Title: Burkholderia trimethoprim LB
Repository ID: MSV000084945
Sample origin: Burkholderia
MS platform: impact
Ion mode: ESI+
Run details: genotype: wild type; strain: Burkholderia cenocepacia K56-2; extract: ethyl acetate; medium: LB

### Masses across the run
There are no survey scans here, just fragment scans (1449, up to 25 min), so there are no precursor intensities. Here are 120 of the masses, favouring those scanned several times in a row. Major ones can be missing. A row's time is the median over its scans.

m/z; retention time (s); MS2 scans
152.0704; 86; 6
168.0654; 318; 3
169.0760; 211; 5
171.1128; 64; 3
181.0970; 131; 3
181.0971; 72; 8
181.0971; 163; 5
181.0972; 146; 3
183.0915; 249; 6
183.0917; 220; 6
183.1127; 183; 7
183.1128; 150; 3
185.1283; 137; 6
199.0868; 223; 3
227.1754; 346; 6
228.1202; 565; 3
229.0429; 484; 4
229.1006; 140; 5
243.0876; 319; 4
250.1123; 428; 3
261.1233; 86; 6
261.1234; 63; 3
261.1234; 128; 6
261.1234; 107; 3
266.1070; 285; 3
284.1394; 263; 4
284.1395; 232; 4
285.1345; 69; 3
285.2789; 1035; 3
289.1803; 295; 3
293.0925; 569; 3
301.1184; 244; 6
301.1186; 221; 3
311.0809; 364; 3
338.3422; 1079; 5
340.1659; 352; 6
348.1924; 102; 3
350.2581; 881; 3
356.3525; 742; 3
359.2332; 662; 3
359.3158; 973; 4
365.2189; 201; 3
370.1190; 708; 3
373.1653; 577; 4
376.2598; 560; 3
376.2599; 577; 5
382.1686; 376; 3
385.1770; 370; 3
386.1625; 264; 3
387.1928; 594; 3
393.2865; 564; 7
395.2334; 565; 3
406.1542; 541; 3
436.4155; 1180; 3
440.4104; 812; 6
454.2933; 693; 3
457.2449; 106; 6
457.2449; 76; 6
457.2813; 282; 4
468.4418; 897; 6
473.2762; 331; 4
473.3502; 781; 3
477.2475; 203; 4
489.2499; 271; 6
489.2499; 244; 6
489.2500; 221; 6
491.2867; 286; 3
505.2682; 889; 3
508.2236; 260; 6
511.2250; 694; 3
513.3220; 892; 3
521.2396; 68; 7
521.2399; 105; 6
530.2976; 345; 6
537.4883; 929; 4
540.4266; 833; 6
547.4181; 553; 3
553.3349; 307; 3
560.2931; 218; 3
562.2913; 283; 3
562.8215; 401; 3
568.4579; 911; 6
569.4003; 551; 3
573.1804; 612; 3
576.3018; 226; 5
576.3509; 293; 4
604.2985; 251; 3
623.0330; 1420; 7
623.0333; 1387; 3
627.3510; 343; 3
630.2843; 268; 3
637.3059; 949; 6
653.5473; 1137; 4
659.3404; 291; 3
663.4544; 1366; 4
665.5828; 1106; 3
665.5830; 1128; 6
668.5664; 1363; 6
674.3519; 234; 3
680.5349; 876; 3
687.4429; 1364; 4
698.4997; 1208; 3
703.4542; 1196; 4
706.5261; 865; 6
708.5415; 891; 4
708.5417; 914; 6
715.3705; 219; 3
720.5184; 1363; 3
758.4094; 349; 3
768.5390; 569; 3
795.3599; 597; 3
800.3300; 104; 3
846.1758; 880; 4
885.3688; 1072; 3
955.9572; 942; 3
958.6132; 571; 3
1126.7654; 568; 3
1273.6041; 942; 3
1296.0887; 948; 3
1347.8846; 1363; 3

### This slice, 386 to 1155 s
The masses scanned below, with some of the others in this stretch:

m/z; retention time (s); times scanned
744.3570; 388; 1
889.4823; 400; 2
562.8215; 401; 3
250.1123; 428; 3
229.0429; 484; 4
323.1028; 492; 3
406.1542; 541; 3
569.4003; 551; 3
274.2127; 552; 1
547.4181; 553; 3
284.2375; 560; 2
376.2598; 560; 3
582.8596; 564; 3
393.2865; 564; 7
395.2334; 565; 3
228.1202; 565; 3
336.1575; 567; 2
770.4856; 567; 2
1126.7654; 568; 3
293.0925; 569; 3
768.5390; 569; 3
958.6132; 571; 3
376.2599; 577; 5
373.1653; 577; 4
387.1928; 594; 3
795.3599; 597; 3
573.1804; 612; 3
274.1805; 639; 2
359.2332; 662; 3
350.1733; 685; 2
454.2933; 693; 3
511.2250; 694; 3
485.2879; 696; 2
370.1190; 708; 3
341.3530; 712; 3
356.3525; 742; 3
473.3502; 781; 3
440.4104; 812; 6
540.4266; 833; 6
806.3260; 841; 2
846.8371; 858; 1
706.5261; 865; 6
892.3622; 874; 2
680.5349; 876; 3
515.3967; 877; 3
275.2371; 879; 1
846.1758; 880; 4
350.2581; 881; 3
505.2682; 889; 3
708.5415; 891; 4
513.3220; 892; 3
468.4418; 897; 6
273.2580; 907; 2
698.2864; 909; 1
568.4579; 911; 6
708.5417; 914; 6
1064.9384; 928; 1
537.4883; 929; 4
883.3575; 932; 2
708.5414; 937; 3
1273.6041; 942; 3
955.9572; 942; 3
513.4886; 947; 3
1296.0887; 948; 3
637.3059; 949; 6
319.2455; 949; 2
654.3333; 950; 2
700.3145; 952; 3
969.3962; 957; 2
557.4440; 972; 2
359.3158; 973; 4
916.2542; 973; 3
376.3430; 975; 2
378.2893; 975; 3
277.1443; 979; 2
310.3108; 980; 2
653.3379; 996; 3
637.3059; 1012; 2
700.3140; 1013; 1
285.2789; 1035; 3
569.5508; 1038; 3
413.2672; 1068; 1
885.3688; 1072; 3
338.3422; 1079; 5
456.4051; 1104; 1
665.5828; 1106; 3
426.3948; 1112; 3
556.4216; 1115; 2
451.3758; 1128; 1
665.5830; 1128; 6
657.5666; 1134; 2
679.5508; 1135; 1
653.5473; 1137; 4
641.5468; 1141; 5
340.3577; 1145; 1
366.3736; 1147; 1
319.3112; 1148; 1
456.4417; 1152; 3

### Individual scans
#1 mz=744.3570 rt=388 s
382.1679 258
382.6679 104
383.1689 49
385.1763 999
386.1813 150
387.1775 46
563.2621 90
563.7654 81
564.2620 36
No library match. Candidate ion formulas, none certain: C37H55NNaO13+ 0.38.

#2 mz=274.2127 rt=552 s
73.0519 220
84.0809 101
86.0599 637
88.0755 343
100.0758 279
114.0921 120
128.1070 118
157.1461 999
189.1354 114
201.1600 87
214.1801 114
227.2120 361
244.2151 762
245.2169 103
Assigned product ions: 114.0921 C6H12NO+, 100.0758 C5H10NO+, 88.0755 C4H10NO+, 86.0599 C4H8NO+. C13H27N3O3, seen as [M+H]+. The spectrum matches Fragin, CCCCCCCC(=O)NCC(C(C)C)[N+]([O-])=NO (MSI level 2).

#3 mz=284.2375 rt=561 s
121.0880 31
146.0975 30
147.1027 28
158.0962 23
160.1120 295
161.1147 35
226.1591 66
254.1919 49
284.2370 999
Fragment formulas: 226.1591 C16H20N+, 160.1120 C11H14N+, 158.0962 C11H12N+. Ion formula C20H30N+; adduct and structure open. Confidence 0.99.

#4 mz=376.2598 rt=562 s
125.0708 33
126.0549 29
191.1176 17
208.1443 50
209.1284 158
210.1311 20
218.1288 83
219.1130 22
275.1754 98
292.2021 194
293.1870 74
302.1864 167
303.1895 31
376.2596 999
Fragments: 302.1864 C17H24N3O2+, 292.2021 C16H26N3O2+, 275.1754 C16H23N2O2+, 209.1284 C11H17N2O2+. Ion formula C21H34N3O3+; adduct and structure open. Confidence 0.94.

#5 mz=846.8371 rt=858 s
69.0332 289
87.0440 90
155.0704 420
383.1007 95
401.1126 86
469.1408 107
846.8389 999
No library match. Formula: undetermined. Low-mass fragments fit 155.0704 C8H11O3+, 87.0440 C4H7O2+, 69.0332 C4H5O+.

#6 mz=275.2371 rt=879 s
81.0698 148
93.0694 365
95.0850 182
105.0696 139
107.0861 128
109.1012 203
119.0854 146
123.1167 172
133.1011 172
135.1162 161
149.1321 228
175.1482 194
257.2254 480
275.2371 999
Assigned product ions: 257.2254 C19H29+, 149.1321 C11H17+, 93.0694 C7H9+. Ion formula C19H31O+; adduct and structure open. Confidence 1.00.

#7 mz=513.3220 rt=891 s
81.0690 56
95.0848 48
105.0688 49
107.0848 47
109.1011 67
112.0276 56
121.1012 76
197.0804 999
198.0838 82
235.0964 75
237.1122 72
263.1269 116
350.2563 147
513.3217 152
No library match. Formula: undetermined. Low-mass fragments fit 121.1012 C9H13+, 109.1011 C8H13+.

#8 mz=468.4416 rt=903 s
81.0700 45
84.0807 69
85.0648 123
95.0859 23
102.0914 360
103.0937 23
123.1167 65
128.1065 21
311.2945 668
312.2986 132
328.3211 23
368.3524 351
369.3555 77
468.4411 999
Fragment formulas: 368.3524 C23H46NO2+, 311.2945 C20H39O2+, 123.1167 C9H15+, 102.0914 C5H12NO+, 85.0648 C5H9O+, 84.0807 C5H10N+. Tentatively CCCCCCCCCCCCCCCCCC(=O)OCCN1C(C)(C)CC(O)CC1(C)C or a related isomer (C29H57NO3, [M+H]+). Confidence 0.59.

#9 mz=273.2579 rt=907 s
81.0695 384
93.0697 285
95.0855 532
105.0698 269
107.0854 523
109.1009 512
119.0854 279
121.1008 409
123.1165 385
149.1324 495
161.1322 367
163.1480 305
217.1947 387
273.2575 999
Assigned ions: 109.1009 C8H13+, 107.0854 C8H11+, 95.0855 C7H11+. Ion formula C20H33+; adduct and structure open. Confidence 1.00.

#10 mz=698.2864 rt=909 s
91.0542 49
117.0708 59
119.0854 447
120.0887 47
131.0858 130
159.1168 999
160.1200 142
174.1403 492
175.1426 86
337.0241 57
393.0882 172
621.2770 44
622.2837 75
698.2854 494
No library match. Formula: undetermined. Low-mass fragments fit 159.1168 C12H15+, 131.0858 C10H11+, 119.0854 C9H11+.

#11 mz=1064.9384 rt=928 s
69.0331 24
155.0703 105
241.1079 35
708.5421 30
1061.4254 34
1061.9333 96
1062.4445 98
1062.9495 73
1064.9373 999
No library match. Formula: undetermined. Low-mass fragments fit 155.0703 C8H11O3+, 69.0331 C4H5O+.

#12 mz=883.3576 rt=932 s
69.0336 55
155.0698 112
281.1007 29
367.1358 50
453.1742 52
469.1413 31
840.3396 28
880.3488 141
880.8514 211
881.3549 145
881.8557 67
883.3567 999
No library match. Formula: undetermined. Low-mass fragments fit 155.0698 C8H11O3+, 69.0336 C4H5O+.

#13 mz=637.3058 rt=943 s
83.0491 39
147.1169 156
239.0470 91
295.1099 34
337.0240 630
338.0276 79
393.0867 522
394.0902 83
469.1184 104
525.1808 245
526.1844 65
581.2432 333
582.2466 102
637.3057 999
Fragments: 581.2432 C29H43O8P2+, 525.1808 C25H35O8P2+, 469.1184 C21H27O8P2+, 393.0867 C15H23O8P2+, 337.0240 C11H15O8P2+, 147.1169 C11H15+. Ion formula probably C33H51O8P2+. Confidence 0.58.
Structure candidates for C33H50O8P2 [M+H]+, most likely first: CC(C)(C)c1ccc(OP2(=O)OCC3(CO2)COP(=O)(Oc2ccc(C(C)(C)C)cc2C(C)(C)C)OC3)c(C(C)(C)C)c1 (47%) | not listed (53%)

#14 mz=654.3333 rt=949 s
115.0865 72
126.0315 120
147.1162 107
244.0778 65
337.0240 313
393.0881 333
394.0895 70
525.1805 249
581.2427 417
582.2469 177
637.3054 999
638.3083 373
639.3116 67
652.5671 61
Ion formula probably C33H54NO8P2+. This scan alone may not settle the call. Confidence 0.73.

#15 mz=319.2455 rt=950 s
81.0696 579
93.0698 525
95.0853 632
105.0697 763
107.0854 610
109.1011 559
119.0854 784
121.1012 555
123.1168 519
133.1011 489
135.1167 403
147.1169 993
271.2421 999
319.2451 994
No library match. Candidate ion formulas, none certain: C21H35S+ 0.44. Losses from the precursor: CH4S to 271.2421. Low-mass fragments fit 147.1169 C11H15+, 119.0854 C9H11+, 107.0854 C8H11+, 105.0697 C8H9+, 95.0853 C7H11+.

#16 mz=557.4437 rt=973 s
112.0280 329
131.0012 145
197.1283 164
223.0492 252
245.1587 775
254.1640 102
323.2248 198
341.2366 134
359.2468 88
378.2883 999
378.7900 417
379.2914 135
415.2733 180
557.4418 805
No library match. Formula: undetermined.

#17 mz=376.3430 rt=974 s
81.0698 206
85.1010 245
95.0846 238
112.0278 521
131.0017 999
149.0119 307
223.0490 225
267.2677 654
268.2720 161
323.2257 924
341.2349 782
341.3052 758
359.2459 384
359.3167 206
Fragment formulas: 341.3052 C21H41O3+, 267.2677 C18H35O+, 95.0846 C7H11+, 85.1010 C6H13+, 81.0698 C6H9+. Ion formula C21H46NO4+; adduct and structure open. Some main peaks are unassigned, so the spectrum may be mixed.

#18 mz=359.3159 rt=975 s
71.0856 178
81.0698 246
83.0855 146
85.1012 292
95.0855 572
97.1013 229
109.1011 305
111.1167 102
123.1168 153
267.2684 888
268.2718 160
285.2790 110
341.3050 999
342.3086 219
Neutral losses: H2O (water) to 341.3050. Lipid MG 18:0 (C21H42O4, [M+H]+), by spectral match. Branching and the place of the chain on the backbone are not determined.

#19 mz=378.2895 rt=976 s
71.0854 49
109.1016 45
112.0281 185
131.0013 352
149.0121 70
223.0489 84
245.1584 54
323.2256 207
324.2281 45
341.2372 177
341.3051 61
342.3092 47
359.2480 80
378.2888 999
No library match. Formula: undetermined. Low-mass fragments fit 109.1016 C8H13+, 71.0854 C5H11+.

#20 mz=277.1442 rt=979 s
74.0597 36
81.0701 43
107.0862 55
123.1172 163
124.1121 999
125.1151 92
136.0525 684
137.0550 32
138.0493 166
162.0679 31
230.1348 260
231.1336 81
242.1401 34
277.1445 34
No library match. Formula: undetermined. Low-mass fragments fit 124.1121 C8H14N+, 123.1172 C9H15+.

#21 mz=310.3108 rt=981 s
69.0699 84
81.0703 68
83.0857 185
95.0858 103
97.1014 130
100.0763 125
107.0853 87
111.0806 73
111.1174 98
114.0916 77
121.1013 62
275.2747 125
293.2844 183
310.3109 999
Fragments: 293.2844 C20H37O+, 111.1174 C8H15+, 100.0763 C5H10NO+, 97.1014 C7H13+, 95.0858 C7H11+, 83.0857 C6H11+. Likely the lipid FA 20:1 amide (C20H39NO, [M+H]+). Confidence 0.89.

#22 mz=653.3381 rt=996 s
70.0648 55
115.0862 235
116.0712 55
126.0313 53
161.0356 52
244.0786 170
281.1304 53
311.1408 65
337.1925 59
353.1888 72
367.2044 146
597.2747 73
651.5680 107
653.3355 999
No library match. Formula: undetermined. Losses from the precursor: C4H8 to 597.2747. Low-mass fragments fit 115.0862 C5H11N2O+, 70.0648 C4H8N+. Commonly read as 70.0648 (proline immonium), though other structures fit.

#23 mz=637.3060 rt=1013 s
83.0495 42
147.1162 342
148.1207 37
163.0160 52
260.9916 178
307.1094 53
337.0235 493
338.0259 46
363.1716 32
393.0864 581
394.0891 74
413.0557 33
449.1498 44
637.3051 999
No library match. Formula: undetermined. Low-mass fragments fit 147.1162 C11H15+, 83.0495 C5H7O+.

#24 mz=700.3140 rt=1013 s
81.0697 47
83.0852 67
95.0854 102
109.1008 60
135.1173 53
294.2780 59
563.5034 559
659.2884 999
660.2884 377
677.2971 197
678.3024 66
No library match. Formula: undetermined. Low-mass fragments fit 135.1173 C10H15+, 109.1008 C8H13+, 95.0854 C7H11+, 83.0852 C6H11+.

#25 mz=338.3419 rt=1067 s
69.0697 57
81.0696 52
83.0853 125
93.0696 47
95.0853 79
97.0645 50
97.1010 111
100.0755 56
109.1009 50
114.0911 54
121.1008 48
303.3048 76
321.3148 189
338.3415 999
Fragment formulas: 321.3148 C22H41O+, 97.1010 C7H13+, 83.0853 C6H11+. C22H44NO+; most likely C22H43NO as [M+H]+. No structure assigned. Confidence 0.96.

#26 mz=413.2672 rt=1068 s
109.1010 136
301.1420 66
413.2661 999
Ion formula C24H38NaO4+; adduct and structure open. This scan alone may not settle the call. Confidence 0.93.
Structure candidates for C24H38O4 [M+Na]+, most likely first: Dioctyl Phthalate, CCCCCCCCOC(=O)c1ccccc1C(=O)OCCCCCCCC (28%) | Diisooctyl phthalate, CC(C)CCCCCOC(=O)c1ccccc1C(=O)OCCCCCC(C)C (5%) | not listed (67%)

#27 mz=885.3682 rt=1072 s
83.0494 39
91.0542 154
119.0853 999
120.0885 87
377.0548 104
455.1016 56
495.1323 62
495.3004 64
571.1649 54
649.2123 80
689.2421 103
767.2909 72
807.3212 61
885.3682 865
Tentatively CC(C)(c1ccccc1)c1ccc(OP2(=O)OCC3(CO2)COP(=O)(Oc2ccc(C(C)(C)c4ccccc4)cc2C(C)(C)c2ccccc2)OC3)c(C(C)(C)c2ccccc2)c1 (C53H58O8P2, [M+H]+). This scan alone may not settle the call. Confidence 0.52.
Structure candidates for C53H58O8P2 [M+H]+, most likely first: CC(C)(c1ccccc1)c1ccc(OP2(=O)OCC3(CO2)COP(=O)(Oc2ccc(C(C)(C)c4ccccc4)cc2C(C)(C)c2ccccc2)OC3)c(C(C)(C)c2ccccc2)c1 (52%) | not listed (48%)

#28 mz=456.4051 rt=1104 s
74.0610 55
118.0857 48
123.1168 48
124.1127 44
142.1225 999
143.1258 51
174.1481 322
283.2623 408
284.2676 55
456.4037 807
Fragment formulas: 283.2623 C18H35O2+, 174.1481 C9H20NO2+, 142.1225 C8H16NO+. Ion formula probably C27H54NO4+. Confidence 0.62.

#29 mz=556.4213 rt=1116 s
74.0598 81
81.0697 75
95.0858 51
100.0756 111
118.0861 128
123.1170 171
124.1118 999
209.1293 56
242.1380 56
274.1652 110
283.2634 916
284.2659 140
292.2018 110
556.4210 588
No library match. Candidate ion formulas, none certain: C31H58NO7+ 0.87. If C31H58NO7+: peaks explained: 283.2634 C18H35O2+, 124.1118 C8H14N+, 123.1170 C9H15+.

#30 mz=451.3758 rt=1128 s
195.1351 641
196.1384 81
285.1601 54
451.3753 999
Ion formula C26H52NaO4+; adduct and structure open. Confidence 0.96.

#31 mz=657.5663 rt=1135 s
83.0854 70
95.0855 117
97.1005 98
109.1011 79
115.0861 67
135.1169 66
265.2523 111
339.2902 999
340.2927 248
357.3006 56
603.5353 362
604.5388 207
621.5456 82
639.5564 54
Assigned product ions: 603.5353 C39H71O4+, 339.2902 C21H39O3+, 95.0855 C7H11+. Ion formula probably C39H77O7+.

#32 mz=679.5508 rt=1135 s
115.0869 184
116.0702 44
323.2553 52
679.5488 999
Ion formula probably C39H76NaO7+. This ion alone may not settle the call.

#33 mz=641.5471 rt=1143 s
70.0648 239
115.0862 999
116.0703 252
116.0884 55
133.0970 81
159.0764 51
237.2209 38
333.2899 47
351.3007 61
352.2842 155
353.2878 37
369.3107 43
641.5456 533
Fragments: 352.2842 C21H38NO3+, 351.3007 C21H39N2O2+, 133.0970 C5H13N2O2+, 116.0703 C5H10NO2+, 115.0862 C5H11N2O+, 70.0648 C4H8N+. C37H73N2O6+; most likely C37H72N2O6 as [M+H]+. No structure assigned. Confidence 0.83.

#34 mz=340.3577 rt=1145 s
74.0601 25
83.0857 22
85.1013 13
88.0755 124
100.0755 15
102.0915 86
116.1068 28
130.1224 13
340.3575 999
Assigned product ions: 116.1068 C6H14NO+, 102.0915 C5H12NO+, 88.0755 C4H10NO+. Tentatively Docosanamide, CCCCCCCCCCCCCCCCCCCCCC(N)=O or a related isomer (C22H45NO, [M+H]+). Confidence 0.68.

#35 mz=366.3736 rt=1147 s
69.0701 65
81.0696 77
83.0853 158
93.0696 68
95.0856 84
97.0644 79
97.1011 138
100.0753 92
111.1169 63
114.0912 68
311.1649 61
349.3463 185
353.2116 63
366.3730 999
Fragments: 349.3463 C24H45O+, 97.1011 C7H13+, 83.0853 C6H11+. C24H48NO+; most likely C24H47NO as [M+H]+. No structure assigned. Confidence 0.93.

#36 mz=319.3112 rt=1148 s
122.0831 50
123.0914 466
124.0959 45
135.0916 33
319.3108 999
Peaks explained: 135.0916 C8H11N2+, 123.0914 C7H11N2+. [M]+ of C21H39N2; probably N,N-dimethyl-1-tetradecylpyridin-1-ium-4-amine, CCCCCCCCCCCCCC[n+]1ccc(N(C)C)cc1 or a near isomer. Confidence 0.71.

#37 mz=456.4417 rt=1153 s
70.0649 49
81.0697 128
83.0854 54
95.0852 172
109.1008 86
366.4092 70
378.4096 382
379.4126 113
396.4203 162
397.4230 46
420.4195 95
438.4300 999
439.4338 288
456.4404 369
Fragment formulas: 438.4300 C28H56NO2+, 378.4096 C26H52N+. Likely the lipid Cer 28:0;O2 (C28H57NO3, [M+H]+). Confidence 0.85.

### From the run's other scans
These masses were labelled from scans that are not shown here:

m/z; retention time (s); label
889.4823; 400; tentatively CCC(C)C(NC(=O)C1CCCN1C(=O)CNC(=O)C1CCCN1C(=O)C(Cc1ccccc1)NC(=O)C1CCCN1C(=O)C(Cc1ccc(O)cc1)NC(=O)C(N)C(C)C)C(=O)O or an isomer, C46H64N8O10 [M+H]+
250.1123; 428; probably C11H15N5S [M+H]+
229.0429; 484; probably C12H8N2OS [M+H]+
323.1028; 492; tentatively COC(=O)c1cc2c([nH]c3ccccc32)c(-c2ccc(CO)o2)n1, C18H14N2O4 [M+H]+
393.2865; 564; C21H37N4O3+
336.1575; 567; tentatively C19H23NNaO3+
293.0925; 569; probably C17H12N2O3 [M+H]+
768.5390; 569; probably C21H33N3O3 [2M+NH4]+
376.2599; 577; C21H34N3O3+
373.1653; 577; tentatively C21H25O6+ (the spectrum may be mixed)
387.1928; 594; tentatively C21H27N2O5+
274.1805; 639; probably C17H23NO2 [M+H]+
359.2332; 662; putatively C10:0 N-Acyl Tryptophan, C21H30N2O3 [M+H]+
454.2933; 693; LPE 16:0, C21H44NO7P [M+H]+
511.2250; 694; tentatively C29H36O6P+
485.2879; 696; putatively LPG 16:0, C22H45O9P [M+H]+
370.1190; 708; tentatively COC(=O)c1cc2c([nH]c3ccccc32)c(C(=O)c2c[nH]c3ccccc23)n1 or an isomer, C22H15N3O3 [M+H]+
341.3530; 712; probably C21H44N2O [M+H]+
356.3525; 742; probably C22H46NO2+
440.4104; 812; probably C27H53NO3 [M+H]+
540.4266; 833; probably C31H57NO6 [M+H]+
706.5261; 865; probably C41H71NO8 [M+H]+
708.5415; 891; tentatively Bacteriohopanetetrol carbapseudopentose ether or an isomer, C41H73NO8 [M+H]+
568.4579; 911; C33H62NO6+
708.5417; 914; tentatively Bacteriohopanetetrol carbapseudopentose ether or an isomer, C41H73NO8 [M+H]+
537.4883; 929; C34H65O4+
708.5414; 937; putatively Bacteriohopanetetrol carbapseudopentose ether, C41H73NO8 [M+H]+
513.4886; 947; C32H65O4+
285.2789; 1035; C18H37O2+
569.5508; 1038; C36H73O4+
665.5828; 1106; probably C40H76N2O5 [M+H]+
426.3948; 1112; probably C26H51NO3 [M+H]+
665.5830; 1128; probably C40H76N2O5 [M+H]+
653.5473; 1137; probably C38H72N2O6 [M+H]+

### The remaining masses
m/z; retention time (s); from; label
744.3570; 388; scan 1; unlabelled
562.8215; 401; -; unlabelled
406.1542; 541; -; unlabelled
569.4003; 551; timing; probably [2M+Na]+ of the molecule that gives 274.2127 (putatively Fragin)
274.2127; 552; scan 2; putatively Fragin, C13H27N3O3 [M+H]+
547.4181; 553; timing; probably [2M+H]+ of the molecule that gives 274.2127 (putatively Fragin)
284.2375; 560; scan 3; C20H30N+
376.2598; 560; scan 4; C21H34N3O3+
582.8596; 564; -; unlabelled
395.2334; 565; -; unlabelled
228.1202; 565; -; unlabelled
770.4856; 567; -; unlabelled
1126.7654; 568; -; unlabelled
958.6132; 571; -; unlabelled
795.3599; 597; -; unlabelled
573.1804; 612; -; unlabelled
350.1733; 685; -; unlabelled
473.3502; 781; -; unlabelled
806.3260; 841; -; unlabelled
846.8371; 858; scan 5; unlabelled
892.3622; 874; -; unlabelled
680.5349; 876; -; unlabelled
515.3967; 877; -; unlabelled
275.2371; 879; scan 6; C19H31O+
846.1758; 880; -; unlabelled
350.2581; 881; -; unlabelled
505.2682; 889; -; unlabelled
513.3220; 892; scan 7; unlabelled
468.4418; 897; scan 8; tentatively CCCCCCCCCCCCCCCCCC(=O)OCCN1C(C)(C)CC(O)CC1(C)C or an isomer, C29H57NO3 [M+H]+, usually a lab contaminant
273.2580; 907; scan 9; C20H33+
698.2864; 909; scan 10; unlabelled
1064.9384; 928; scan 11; unlabelled
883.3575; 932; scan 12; unlabelled
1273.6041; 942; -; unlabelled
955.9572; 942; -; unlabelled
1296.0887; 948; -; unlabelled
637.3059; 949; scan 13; tentatively C33H51O8P2+
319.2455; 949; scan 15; unlabelled
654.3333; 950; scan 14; tentatively C33H54NO8P2+
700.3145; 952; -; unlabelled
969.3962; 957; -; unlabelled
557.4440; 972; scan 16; unlabelled
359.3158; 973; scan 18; putatively MG 18:0, C21H42O4 [M+H]+
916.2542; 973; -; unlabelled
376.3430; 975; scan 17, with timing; probably [M+NH4]+ of the molecule that gives 359.3158 (putatively MG 18:0)
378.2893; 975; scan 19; unlabelled
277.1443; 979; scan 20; unlabelled
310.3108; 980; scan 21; likely FA 20:1 amide, C20H39NO [M+H]+, usually a lab contaminant
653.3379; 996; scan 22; unlabelled
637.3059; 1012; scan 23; unlabelled
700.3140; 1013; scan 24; unlabelled
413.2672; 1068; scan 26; probably C24H38NaO4+
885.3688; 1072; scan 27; tentatively CC(C)(c1ccccc1)c1ccc(OP2(=O)OCC3(CO2)COP(=O)(Oc2ccc(C(C)(C)c4ccccc4)cc2C(C)(C)c2ccccc2)OC3)c(C(C)(C)c2ccccc2)c1, C53H58O8P2 [M+H]+, usually a lab contaminant
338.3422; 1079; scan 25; probably C22H43NO [M+H]+
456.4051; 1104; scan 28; tentatively C27H54NO4+
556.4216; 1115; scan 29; unlabelled
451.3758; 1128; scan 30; C26H52NaO4+
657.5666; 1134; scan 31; tentatively C39H77O7+
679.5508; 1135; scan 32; tentatively C39H76NaO7+
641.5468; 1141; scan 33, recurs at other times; probably C37H72N2O6 [M+H]+ (perhaps background, or a peak's tail)
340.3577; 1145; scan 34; tentatively Docosanamide or an isomer, C22H45NO [M+H]+, usually a lab contaminant
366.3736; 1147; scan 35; probably C24H47NO [M+H]+
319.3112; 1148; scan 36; likely N,N-dimethyl-1-tetradecylpyridin-1-ium-4-amine or an isomer, C21H39N2 [M]+, usually a lab contaminant
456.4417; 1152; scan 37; likely Cer 28:0;O2, C28H57NO3 [M+H]+

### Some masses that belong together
- At 552 s, 3 masses probably come from one molecule, putatively Fragin (C13H27N3O3): 274.2127 [M+H]+, 547.4181 [2M+H]+ and 569.4003 [2M+Na]+.
- At 973 s, 2 masses probably come from one molecule, putatively MG 18:0 (C21H42O4): 359.3158 [M+H]+ and 376.3430 [M+NH4]+.